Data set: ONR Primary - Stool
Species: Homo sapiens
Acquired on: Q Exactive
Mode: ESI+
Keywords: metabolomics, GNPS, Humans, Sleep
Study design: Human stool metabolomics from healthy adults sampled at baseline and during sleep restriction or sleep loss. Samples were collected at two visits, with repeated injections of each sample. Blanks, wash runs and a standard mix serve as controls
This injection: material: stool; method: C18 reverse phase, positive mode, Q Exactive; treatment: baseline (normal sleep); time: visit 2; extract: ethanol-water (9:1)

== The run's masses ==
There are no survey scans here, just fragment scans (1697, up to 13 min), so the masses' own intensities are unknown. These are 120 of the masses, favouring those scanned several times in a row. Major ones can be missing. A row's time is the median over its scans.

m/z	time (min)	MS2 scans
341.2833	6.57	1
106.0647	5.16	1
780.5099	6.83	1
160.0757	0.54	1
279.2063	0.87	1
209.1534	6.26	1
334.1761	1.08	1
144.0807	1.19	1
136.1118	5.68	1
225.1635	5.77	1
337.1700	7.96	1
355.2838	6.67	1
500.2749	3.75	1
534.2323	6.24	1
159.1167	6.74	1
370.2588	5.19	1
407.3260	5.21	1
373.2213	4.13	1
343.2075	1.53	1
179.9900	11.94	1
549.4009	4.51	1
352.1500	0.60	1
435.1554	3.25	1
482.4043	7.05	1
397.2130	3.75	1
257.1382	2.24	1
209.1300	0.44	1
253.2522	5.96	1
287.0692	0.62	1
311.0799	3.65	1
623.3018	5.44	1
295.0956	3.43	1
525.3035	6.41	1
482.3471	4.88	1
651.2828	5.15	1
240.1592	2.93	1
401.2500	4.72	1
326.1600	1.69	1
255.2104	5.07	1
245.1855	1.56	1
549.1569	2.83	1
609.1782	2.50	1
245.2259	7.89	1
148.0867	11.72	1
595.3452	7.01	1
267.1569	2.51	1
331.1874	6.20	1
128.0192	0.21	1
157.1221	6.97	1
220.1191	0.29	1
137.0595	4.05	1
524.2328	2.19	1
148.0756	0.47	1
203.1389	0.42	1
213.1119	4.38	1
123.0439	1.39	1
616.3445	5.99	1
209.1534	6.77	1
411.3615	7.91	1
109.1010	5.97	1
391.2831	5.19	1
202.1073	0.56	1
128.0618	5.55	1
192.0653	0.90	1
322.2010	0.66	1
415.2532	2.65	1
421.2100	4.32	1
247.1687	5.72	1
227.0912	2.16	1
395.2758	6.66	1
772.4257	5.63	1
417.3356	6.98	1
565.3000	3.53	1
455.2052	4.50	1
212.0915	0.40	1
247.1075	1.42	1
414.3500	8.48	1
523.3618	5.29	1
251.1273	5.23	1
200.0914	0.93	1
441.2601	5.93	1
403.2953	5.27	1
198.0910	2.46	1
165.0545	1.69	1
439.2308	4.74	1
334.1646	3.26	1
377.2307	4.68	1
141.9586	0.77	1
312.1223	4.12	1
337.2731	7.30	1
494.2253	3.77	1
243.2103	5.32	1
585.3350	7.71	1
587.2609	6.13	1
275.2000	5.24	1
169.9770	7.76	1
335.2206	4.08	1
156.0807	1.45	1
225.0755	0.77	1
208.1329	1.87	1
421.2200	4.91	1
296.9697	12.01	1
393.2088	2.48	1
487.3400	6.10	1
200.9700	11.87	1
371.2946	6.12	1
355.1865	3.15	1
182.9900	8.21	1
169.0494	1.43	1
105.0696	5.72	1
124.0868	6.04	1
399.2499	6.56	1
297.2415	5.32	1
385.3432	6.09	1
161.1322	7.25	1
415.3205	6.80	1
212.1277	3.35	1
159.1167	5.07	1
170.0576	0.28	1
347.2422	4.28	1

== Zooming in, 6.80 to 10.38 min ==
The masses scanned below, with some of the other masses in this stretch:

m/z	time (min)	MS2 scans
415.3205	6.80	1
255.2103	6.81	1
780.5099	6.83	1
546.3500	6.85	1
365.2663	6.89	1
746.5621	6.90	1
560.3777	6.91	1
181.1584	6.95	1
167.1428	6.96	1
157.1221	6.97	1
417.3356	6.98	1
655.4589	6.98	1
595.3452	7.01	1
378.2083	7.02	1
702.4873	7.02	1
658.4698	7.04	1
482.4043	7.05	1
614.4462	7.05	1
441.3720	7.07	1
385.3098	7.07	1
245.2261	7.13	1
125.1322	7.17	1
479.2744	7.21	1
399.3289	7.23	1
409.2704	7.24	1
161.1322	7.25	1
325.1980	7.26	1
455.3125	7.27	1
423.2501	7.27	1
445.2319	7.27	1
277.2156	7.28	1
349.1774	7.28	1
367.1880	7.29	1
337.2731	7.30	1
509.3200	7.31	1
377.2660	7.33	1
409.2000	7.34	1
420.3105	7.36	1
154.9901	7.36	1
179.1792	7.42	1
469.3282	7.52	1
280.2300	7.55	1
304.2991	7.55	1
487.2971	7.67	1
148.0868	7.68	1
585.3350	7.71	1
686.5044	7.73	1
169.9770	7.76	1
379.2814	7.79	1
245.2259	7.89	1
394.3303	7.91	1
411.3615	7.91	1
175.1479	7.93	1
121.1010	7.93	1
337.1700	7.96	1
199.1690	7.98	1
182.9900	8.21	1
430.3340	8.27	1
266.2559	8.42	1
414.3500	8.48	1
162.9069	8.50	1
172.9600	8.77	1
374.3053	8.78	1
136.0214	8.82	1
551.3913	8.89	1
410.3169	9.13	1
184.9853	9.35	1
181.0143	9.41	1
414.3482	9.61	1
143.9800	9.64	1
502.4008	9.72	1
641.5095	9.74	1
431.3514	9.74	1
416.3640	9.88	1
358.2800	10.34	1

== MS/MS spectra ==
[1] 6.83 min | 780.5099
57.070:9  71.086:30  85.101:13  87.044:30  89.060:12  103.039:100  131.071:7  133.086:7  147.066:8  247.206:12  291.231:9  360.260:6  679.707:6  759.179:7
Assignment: [M+NH4]+ of C39H70O14; a weak lead is CCCCCCCCCc1ccc(OCCOCCOCCOCCOCCOCCOCCOCCOCCOCCOCCOCC(=O)O)cc1 or something close to it. Confidence 0.52. Class: Phenol ethers.
Candidates for C39H70O14 [M+NH4]+, with the chance of each: CCCCCCCCCc1ccc(OCCOCCOCCOCCOCCOCCOCCOCCOCCOCCOCCOCC(=O)O)cc1 (43%) | CCC(C)CCC(CC)c1ccc(OCCOCCOCCOCCOCCOCCOCCOCCOCCOCCOCCOCC(=O)O)cc1 (6%) | none of these (51%)
Fragment ions: 247.206: C17H27O+ | 133.086: C6H13O3+ | 103.039: C4H7O3+ | 89.060: C4H9O2+ | 87.044: C4H7O2+ | 85.101: C6H13+ | 71.086: C5H11+ | 57.070: C4H9+

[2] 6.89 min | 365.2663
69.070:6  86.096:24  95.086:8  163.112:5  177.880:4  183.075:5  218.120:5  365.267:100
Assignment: By mass alone: 163.112 C11H15O+, 95.086 C7H11+, 86.096 C5H12N+, 69.070 C5H9+.

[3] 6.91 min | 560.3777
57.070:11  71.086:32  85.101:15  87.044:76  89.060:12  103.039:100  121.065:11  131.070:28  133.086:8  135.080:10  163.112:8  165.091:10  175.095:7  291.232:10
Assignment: [M+NH4]+ of C29H50O9; a weak lead is CCCCCCCCCc1ccc(OCCOCCOCCOCCOCCOCCOCC(=O)O)cc1 or something close to it. Confidence 0.52.
Candidates for C29H50O9 [M+NH4]+, with the chance of each: CCCCCCCCCc1ccc(OCCOCCOCCOCCOCCOCCOCC(=O)O)cc1 (36%) | CCC(C)CCC(CC)c1ccc(OCCOCCOCCOCCOCCOCCOCC(=O)O)cc1 (8%) | none of these (56%)
Fragment ions: 291.232: C19H31O2+ | 175.095: C8H15O4+ | 165.091: C10H13O2+ | 163.112: C11H15O+ | 135.080: C9H11O+ | 133.086: C6H13O3+ | 131.070: C6H11O3+ | 121.065: C8H9O+ | 103.039: C4H7O3+ | 89.060: C4H9O2+ | 87.044: C4H7O2+ | 85.101: C6H13+ | 71.086: C5H11+ | 57.070: C4H9+

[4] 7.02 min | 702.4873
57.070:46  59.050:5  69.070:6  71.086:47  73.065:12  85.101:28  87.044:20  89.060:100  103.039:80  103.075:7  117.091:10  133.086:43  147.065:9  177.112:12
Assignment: By mass alone: 147.065 C6H11O4+, 133.086 C6H13O3+, 117.091 C6H13O2+, 103.075 C5H11O2+, 103.039 C4H7O3+, 89.060 C4H9O2+, 87.044 C4H7O2+, 85.101 C6H13+, 73.065 C4H9O+, 71.086 C5H11+, 69.070 C5H9+, 59.050 C3H7O+, 57.070 C4H9+.

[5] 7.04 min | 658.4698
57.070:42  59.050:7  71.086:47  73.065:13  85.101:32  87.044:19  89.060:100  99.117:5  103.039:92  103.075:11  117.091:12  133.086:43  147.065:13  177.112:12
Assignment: Likely CCCCCCCCCCCCOCCOCCOCCOCCOCCOCCOCCOCCOCCOCC(=O)O or a close isomer (C32H64O12, [M+NH4]+). Confidence 0.70. Class: Carboxylic acids and derivatives.
Fragment ions: 177.112: C8H17O4+ | 147.065: C6H11O4+ | 133.086: C6H13O3+ | 117.091: C6H13O2+ | 103.075: C5H11O2+ | 103.039: C4H7O3+ | 99.117: C7H15+ | 89.060: C4H9O2+ | 87.044: C4H7O2+ | 85.101: C6H13+ | 73.065: C4H9O+ | 71.086: C5H11+ | 59.050: C3H7O+ | 57.070: C4H9+

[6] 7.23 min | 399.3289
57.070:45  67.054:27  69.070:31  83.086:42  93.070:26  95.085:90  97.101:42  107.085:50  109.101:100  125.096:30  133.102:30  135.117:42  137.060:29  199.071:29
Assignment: By mass alone: 137.060 C8H9O2+, 135.117 C10H15+, 133.102 C10H13+, 125.096 C8H13O+, 109.101 C8H13+, 107.085 C8H11+, 97.101 C7H13+, 95.085 C7H11+, 93.070 C7H9+, 83.086 C6H11+, 69.070 C5H9+, 67.054 C5H7+, 57.070 C4H9+.

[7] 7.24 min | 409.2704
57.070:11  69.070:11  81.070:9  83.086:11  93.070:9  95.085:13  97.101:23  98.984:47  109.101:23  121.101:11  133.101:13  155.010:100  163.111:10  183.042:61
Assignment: Ion formula probably C20H42O6P+. Confidence 0.82.
Fragment ions: 183.042: C5H12O5P+ | 163.111: C11H15O+ | 155.010: C3H8O5P+ | 133.101: C10H13+ | 121.101: C9H13+ | 109.101: C8H13+ | 98.984: H4O4P+ | 97.101: C7H13+ | 95.085: C7H11+ | 93.070: C7H9+ | 83.086: C6H11+ | 81.070: C6H9+ | 69.070: C5H9+ | 57.070: C4H9+

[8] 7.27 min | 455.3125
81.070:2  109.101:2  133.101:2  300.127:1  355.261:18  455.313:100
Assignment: Ion formula probably C27H44NaO4+. Confidence 0.52.
Fragment ions: 455.313: C27H44NaO4+ (precursor) | 355.261: C22H36NaO2+ | 133.101: C10H13+ | 109.101: C8H13+ | 81.070: C6H9+

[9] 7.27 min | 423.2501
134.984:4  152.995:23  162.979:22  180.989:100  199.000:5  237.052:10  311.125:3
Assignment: Tentatively dibutyl 2-dibutoxyphosphorylbutanedioate, CCCCOC(=O)CC(C(=O)OCCCC)P(=O)(OCCCC)OCCCC (C20H39O7P, [M+H]+). Confidence 0.64. Class: Organic phosphonic acids and derivatives.
Candidates for C20H39O7P [M+H]+, with the chance of each: dibutyl 2-dibutoxyphosphorylbutanedioate, CCCCOC(=O)CC(C(=O)OCCCC)P(=O)(OCCCC)OCCCC (64%) | none of these (36%)
Fragment ions: 237.052: C8H14O6P+ | 199.000: C4H8O7P+ | 180.989: C4H6O6P+ | 162.979: C4H4O5P+ | 152.995: C3H6O5P+

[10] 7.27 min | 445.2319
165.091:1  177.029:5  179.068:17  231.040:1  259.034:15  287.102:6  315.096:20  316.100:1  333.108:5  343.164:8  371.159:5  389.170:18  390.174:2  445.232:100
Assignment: Comes out with scan 9, and the two masses fit one molecule, C20H39O7P, as [M+H]+ there and [M+Na]+ here. Tentatively dibutyl 2-dibutoxyphosphorylbutanedioate, CCCCOC(=O)CC(C(=O)OCCCC)P(=O)(OCCCC)OCCCC (C20H39O7P, [M+Na]+). Confidence 0.54. Class: Organic phosphonic acids and derivatives.
Candidates for C20H39O7P [M+Na]+, with the chance of each: dibutyl 2-dibutoxyphosphorylbutanedioate, CCCCOC(=O)CC(C(=O)OCCCC)P(=O)(OCCCC)OCCCC (54%) | CC(C)COC(=O)CC(C(=O)OCC(C)C)P(=O)(OCC(C)C)OCC(C)C (in silico) (6%) | none of these (40%)
Fragment ions: 445.232: C20H39NaO7P+ (precursor) | 389.170: C16H31NaO7P+ loss of C4H8 | 371.159: C16H29NaO6P+ loss of C4H10O | 343.164: C15H29NaO5P+ | 333.108: C12H23NaO7P+ | 315.096: C12H21NaO6P+ | 287.102: C11H21NaO5P+ | 259.034: C8H13NaO6P+ | 231.040: C7H13NaO5P+ | 179.068: C8H12NaO3+ | 177.029: C4H11NaO4P+ | 165.091: C10H13O2+

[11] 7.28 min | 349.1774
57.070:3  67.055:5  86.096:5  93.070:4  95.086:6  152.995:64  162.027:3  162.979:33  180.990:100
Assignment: Ion formula probably C16H30O6P+. This ion alone may not settle the call. Confidence 0.85.
Fragment ions: 180.990: C4H6O6P+ | 162.979: C4H4O5P+ | 152.995: C3H6O5P+ | 95.086: C7H11+ | 67.055: C5H7+

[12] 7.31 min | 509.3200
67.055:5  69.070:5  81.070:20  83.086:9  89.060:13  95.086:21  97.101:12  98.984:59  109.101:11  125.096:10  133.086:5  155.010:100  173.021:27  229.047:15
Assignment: A weak lead: LPG O-19:2, C25H49O8P, [M+H]+. Confidence 0.56.
Fragment ions: 229.047: C6H14O7P+ | 173.021: C3H10O6P+ | 155.010: C3H8O5P+ | 133.086: C6H13O3+ | 125.096: C8H13O+ | 109.101: C8H13+ | 98.984: H4O4P+ | 97.101: C7H13+ | 95.086: C7H11+ | 89.060: C4H9O2+ | 83.086: C6H11+ | 81.070: C6H9+ | 69.070: C5H9+ | 67.055: C5H7+

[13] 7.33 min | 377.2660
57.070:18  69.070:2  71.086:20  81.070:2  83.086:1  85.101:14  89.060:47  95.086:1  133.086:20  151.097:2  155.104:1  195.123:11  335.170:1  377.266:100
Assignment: Probably MG 18:2, C21H38O4, as [M+Na]+. This ion alone may not settle the call. Confidence 0.75.
Fragment ions: 377.266: C21H38NaO4+ (precursor) | 151.097: C6H15O4+ | 85.101: C6H13+ | 71.086: C5H11+ | 57.070: C4H9+

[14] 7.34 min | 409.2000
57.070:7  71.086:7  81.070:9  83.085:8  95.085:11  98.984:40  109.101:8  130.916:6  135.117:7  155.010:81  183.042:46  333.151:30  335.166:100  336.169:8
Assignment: By mass alone: 135.117 C10H15+, 109.101 C8H13+, 95.085 C7H11+, 83.085 C6H11+, 81.070 C6H9+, 71.086 C5H11+, 57.070 C4H9+.

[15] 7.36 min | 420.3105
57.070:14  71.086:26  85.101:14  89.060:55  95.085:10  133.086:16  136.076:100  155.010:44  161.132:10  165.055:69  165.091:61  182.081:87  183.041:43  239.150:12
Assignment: Likely Tyr-C16:0, CCCCCCCCCCCCCCCC(=O)NC(Cc1ccc(O)cc1)C(=O)O or a close isomer (C25H41NO4, [M+H]+). Confidence 0.86. Class: Carboxylic acids and derivatives.
Candidates for C25H41NO4 [M+H]+, with the chance of each: Tyr-C16:0, CCCCCCCCCCCCCCCC(=O)NC(Cc1ccc(O)cc1)C(=O)O (23%) | none of these (77%)
Fragment ions: 182.081: C9H12NO3+ | 165.091: C10H13O2+ | 165.055: C9H9O3+ | 161.132: C12H17+ | 136.076: C8H10NO+ | 95.085: C7H11+ | 85.101: C6H13+ | 71.086: C5H11+ | 57.070: C4H9+

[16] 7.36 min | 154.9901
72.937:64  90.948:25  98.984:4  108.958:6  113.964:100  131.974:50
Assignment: Reads as inorganic or metal-containing ion. Confidence 0.80.

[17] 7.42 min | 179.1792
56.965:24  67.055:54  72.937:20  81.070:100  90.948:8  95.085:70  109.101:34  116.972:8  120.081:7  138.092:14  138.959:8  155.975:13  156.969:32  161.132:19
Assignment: Ion formula probably C13H23+. The call may need more than this one scan. Confidence 0.81.
Fragment ions: 109.101: C8H13+ loss of C5H10 | 95.085: C7H11+ loss of C6H12 | 81.070: C6H9+ loss of C7H14 | 67.055: C5H7+

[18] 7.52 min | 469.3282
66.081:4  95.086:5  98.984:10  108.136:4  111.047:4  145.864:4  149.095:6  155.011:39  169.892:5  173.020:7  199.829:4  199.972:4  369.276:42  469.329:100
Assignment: Ion formula probably C30H45O4+. A better scan would help confirm this.

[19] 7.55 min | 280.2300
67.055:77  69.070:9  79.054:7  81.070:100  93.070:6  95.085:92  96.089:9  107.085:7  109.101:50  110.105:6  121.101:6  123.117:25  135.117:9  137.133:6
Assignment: By mass alone: 79.054 C6H7+, 69.070 C5H9+, 67.055 C5H7+.

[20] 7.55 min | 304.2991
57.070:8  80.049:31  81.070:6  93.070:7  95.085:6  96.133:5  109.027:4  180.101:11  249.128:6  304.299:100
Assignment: [M]+ of C21H38N; a weak lead is Cetylpyridinium, CCCCCCCCCCCCCCCC[n+]1ccccc1 or something close to it. Confidence 0.62. Class: Pyridines and derivatives.
Fragment ions: 304.299: C21H38N+ (precursor) | 95.085: C7H11+ | 93.070: C7H9+ | 81.070: C6H9+ | 80.049: C5H6N+ | 57.070: C4H9+

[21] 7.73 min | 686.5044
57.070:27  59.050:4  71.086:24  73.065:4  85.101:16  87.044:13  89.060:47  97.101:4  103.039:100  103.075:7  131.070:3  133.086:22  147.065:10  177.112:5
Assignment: [M+NH4]+ of C34H68O12; a weak lead is CCCCCCCCCCCCCCOCCOCCOCCOCCOCCOCCOCCOCCOCCOCC(=O)O or something close to it. Confidence 0.65. Class: Carboxylic acids and derivatives.
Fragment ions: 177.112: C8H17O4+ | 147.065: C6H11O4+ | 133.086: C6H13O3+ | 103.075: C5H11O2+ | 103.039: C4H7O3+ | 89.060: C4H9O2+ | 87.044: C4H7O2+ | 85.101: C6H13+ | 73.065: C4H9O+ | 71.086: C5H11+ | 57.070: C4H9+

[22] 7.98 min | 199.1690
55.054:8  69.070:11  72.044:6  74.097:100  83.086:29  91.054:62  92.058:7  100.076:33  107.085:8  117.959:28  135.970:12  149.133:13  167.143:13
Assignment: C12H23O2+; most likely C12H22O2 as [M+H]+. No structure assigned. Much of the strong signal is not assigned to this ion.

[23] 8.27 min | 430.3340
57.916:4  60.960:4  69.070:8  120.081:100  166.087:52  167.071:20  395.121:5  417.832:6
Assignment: Candidate ion formulas, none certain: C24H48NO3S+, score 0.87. The first would be C24H47NO3S as [M+H]+. If C24H48NO3S+: fragment formulas: 167.071 C9H11O3+, 166.087 C9H12NO2+, 120.081 C8H10N+, 69.070 C5H9+.

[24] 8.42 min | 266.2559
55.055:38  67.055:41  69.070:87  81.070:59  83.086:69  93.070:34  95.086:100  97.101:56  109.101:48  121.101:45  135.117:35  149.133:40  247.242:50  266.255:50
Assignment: Probably FA 18:1, C18H34O2, as [M+H-H2O]+. What was isolated is the M+1 isotope of that ion. Confidence 0.76.

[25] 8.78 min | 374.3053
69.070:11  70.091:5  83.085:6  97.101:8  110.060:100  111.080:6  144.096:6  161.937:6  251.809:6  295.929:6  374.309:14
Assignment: C24H40NO2+; most likely C24H39NO2 as [M+H]+. No structure assigned. Confidence 0.72.
Fragment ions: 374.309: C24H40NO2+ (precursor) | 111.080: C7H11O+ | 110.060: C6H8NO+ | 97.101: C7H13+ | 83.085: C6H11+ | 69.070: C5H9+

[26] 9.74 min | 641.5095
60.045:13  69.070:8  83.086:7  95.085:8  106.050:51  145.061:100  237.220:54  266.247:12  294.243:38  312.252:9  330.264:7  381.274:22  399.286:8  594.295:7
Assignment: C36H69N2O7+; most likely C36H68N2O7 as [M+H]+. No structure assigned. Confidence 0.96. Class: Carboxylic acids and derivatives.
Candidates for C36H68N2O7 [M+H]+, with the chance of each: CC(C)CCCCCCCCCCCC(=O)OC(CCCCCCCCCCC(C)C)CC(=O)NCC(=O)NC(CO)C(=O)O (10%) | Topostin D (D640), CCCCCCCCCCCCCC(CC(=O)NCC(=O)NC(CO)C(=O)O)OC(=O)CCCCCCCCCCCC(C)C (8%) | none of these (82%)
Fragment ions: 399.286: C21H39N2O5+ | 381.274: C21H37N2O4+ | 330.264: C18H36NO4+ | 294.243: C18H32NO2+ | 266.247: C17H32NO+ | 237.220: C16H29O+ | 145.061: C5H9N2O3+ | 106.050: C3H8NO3+ | 95.085: C7H11+ | 83.086: C6H11+ | 69.070: C5H9+ | 60.045: C2H6NO+

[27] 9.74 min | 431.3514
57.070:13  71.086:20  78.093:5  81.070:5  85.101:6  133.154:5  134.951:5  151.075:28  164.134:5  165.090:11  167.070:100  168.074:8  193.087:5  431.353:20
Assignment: Ion formula probably C28H47O3+. Confidence 0.68.
Candidates for C28H46O3 [M+H]+, with the chance of each: CC(=CCC1=C(O)C(C)=C(C)C(=O)C1=O)CCCC(C)CCCC(C)CCCC(C)C (28%) | CC1=C(C)C2=C(CCC(C)(CCCC(C)CCCC(C)CCCC(C)C)O2)C(=O)C1=O (16%) | COC1=C(CC=C(C)CCCC(C)CCCC(C)CCCC(C)C)C(=O)C(C)=CC1=O (4%) | none of these (52%)
Fragment ions: 431.353: C28H47O3+ (precursor) | 193.087: C11H13O3+ | 167.070: C9H11O3+ | 165.090: C10H13O2+ | 151.075: C9H11O2+ | 85.101: C6H13+ | 81.070: C6H9+ | 71.086: C5H11+ | 57.070: C4H9+

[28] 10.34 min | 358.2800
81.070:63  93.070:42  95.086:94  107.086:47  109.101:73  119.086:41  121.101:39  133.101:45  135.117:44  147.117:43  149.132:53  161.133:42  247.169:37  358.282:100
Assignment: By mass alone: 149.132 C11H17+, 147.117 C11H15+, 135.117 C10H15+, 133.101 C10H13+, 121.101 C9H13+, 119.086 C9H11+, 109.101 C8H13+, 107.086 C8H11+, 95.086 C7H11+, 93.070 C7H9+, 81.070 C6H9+.

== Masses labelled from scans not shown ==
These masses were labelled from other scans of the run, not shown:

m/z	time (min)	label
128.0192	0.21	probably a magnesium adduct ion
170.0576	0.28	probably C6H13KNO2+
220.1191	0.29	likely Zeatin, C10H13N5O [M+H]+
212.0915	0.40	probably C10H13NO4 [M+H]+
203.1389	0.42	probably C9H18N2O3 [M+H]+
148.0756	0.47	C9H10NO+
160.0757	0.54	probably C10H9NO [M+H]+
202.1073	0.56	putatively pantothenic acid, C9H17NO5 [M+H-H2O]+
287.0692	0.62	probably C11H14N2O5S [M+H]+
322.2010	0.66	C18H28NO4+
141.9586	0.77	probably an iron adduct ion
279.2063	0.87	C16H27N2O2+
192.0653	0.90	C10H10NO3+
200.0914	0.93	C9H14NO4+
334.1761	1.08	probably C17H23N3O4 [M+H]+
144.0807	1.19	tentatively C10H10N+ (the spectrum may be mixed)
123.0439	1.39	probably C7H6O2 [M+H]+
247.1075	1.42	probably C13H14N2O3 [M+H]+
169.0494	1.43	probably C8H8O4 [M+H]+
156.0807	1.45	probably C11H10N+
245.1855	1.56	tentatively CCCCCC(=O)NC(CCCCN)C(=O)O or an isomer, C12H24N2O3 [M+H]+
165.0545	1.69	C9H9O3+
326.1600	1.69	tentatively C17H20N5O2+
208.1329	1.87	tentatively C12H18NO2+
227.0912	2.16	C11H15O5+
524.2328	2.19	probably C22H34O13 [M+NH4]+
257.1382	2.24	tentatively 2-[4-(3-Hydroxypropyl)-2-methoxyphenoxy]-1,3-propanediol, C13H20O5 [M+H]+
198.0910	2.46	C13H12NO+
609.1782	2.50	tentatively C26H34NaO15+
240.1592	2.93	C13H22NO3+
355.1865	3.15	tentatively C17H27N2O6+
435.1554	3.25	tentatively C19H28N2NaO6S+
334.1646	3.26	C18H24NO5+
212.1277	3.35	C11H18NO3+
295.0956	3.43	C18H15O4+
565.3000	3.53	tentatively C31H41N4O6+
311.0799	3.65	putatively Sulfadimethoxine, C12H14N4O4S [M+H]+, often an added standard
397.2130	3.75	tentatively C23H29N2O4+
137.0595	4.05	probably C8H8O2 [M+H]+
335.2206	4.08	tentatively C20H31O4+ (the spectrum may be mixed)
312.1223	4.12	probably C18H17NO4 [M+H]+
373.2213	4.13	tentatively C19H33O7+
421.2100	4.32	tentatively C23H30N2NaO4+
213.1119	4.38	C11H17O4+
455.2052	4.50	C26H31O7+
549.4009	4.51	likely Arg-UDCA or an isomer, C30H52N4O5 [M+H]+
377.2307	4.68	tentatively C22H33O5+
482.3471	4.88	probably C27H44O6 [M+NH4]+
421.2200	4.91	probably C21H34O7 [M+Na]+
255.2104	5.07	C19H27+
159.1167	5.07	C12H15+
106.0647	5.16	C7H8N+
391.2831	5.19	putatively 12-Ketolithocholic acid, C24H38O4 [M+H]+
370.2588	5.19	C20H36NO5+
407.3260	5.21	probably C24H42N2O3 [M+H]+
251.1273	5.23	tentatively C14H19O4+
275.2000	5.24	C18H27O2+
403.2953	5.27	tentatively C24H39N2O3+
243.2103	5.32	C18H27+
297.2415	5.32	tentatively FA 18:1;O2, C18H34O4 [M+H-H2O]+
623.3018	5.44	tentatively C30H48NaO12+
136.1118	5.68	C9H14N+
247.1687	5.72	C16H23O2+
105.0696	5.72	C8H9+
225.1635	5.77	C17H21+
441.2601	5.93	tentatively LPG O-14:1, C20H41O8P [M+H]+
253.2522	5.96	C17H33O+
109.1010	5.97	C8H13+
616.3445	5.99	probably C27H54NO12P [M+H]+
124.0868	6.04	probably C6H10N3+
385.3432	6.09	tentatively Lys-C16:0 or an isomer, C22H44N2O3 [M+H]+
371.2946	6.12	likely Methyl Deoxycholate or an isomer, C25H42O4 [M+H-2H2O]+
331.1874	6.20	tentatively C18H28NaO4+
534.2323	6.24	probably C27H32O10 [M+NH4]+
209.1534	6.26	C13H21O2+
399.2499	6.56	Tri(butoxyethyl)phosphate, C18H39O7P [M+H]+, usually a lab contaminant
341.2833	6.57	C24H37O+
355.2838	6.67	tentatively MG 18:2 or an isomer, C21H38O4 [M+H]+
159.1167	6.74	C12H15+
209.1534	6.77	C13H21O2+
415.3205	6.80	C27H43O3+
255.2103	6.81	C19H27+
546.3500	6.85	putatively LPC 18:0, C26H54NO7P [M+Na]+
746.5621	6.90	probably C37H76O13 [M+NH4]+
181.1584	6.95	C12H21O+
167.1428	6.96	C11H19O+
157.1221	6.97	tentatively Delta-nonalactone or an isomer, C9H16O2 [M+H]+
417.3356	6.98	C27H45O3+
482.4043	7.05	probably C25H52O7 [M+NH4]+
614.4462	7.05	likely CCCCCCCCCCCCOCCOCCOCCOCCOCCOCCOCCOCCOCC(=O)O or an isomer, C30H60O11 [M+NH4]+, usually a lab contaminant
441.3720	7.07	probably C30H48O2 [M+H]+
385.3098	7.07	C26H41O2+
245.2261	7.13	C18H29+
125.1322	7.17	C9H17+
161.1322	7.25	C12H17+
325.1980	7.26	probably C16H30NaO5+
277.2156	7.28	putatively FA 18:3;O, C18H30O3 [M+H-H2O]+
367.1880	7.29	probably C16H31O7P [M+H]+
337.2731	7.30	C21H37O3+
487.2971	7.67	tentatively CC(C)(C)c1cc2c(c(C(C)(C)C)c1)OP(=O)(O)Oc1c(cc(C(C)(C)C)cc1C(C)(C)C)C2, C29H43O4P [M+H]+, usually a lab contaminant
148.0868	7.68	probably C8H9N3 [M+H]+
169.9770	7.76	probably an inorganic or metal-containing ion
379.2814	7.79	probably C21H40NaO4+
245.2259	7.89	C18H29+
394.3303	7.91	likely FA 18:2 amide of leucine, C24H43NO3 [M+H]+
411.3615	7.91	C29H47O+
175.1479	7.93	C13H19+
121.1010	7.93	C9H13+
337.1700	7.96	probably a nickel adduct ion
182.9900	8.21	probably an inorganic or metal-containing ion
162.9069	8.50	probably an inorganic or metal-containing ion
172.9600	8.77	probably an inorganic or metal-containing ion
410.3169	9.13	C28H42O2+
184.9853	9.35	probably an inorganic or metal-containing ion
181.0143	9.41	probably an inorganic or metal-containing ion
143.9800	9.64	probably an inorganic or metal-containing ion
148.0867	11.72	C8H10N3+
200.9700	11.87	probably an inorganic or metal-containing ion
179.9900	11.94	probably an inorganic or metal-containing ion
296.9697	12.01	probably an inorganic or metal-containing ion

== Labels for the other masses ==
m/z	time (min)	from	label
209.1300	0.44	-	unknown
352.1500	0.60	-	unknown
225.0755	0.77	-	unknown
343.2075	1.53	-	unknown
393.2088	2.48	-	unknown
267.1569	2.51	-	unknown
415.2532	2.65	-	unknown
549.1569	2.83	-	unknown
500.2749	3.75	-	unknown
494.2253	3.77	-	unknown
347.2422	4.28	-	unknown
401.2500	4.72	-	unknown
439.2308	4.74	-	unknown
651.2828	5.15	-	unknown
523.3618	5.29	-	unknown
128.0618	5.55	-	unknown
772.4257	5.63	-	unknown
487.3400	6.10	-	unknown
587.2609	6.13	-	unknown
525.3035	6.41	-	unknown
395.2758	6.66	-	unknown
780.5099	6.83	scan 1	tentatively CCCCCCCCCc1ccc(OCCOCCOCCOCCOCCOCCOCCOCCOCCOCCOCCOCC(=O)O)cc1 or an isomer, C39H70O14 [M+NH4]+, usually a lab contaminant
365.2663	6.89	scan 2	unknown
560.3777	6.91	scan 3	tentatively CCCCCCCCCc1ccc(OCCOCCOCCOCCOCCOCCOCC(=O)O)cc1 or an isomer, C29H50O9 [M+NH4]+, usually a lab contaminant
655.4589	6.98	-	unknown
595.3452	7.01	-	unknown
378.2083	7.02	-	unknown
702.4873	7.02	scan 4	unknown
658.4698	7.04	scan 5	likely CCCCCCCCCCCCOCCOCCOCCOCCOCCOCCOCCOCCOCCOCC(=O)O or an isomer, C32H64O12 [M+NH4]+, usually a lab contaminant
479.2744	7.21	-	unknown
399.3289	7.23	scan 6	unknown
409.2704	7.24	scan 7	tentatively C20H42O6P+
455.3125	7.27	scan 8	tentatively C27H44NaO4+
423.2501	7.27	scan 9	tentatively dibutyl 2-dibutoxyphosphorylbutanedioate, C20H39O7P [M+H]+, usually a lab contaminant
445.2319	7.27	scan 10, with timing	probably [M+Na]+ of the molecule that gives 423.2501 (tentatively dibutyl 2-dibutoxyphosphorylbutanedioate), usually a lab contaminant
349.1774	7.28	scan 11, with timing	probably [M+H-H2O]+ of the molecule that gives 367.1880 (C16H31O7P)
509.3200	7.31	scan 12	tentatively LPG O-19:2, C25H49O8P [M+H]+
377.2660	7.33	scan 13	likely MG 18:2, C21H38O4 [M+Na]+
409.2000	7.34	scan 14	unknown
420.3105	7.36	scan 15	likely Tyr-C16:0 or an isomer, C25H41NO4 [M+H]+
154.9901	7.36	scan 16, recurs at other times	probably an inorganic or metal-containing ion (perhaps background, or a peak's tail)
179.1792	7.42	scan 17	tentatively C13H23+
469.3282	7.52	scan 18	tentatively C30H45O4+
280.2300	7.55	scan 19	unknown
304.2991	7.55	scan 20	tentatively Cetylpyridinium or an isomer, C21H38N [M]+, usually a lab contaminant
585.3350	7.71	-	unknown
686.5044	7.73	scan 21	tentatively CCCCCCCCCCCCCCOCCOCCOCCOCCOCCOCCOCCOCCOCCOCC(=O)O or an isomer, C34H68O12 [M+NH4]+, usually a lab contaminant
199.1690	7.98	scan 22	probably C12H22O2 [M+H]+ (the spectrum may be mixed)
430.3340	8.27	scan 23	unknown
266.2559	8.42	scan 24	perhaps an isotope peak of C18H33O+
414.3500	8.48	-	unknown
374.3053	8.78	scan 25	probably C24H39NO2 [M+H]+
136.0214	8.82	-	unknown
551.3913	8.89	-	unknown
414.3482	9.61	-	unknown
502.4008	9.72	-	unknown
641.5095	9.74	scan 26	probably C36H68N2O7 [M+H]+
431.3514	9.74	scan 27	tentatively C28H47O3+
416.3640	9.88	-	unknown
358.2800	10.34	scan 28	unknown

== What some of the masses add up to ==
- At 7.27 min, 2 masses probably come from one molecule, tentatively dibutyl 2-dibutoxyphosphorylbutanedioate (C20H39O7P), usually a lab contaminant: 423.2501 [M+H]+ and 445.2319 [M+Na]+.
- At 7.29 min, 2 masses probably come from one molecule, C16H31O7P: 367.1880 [M+H]+ and 349.1774 [M+H-H2O]+.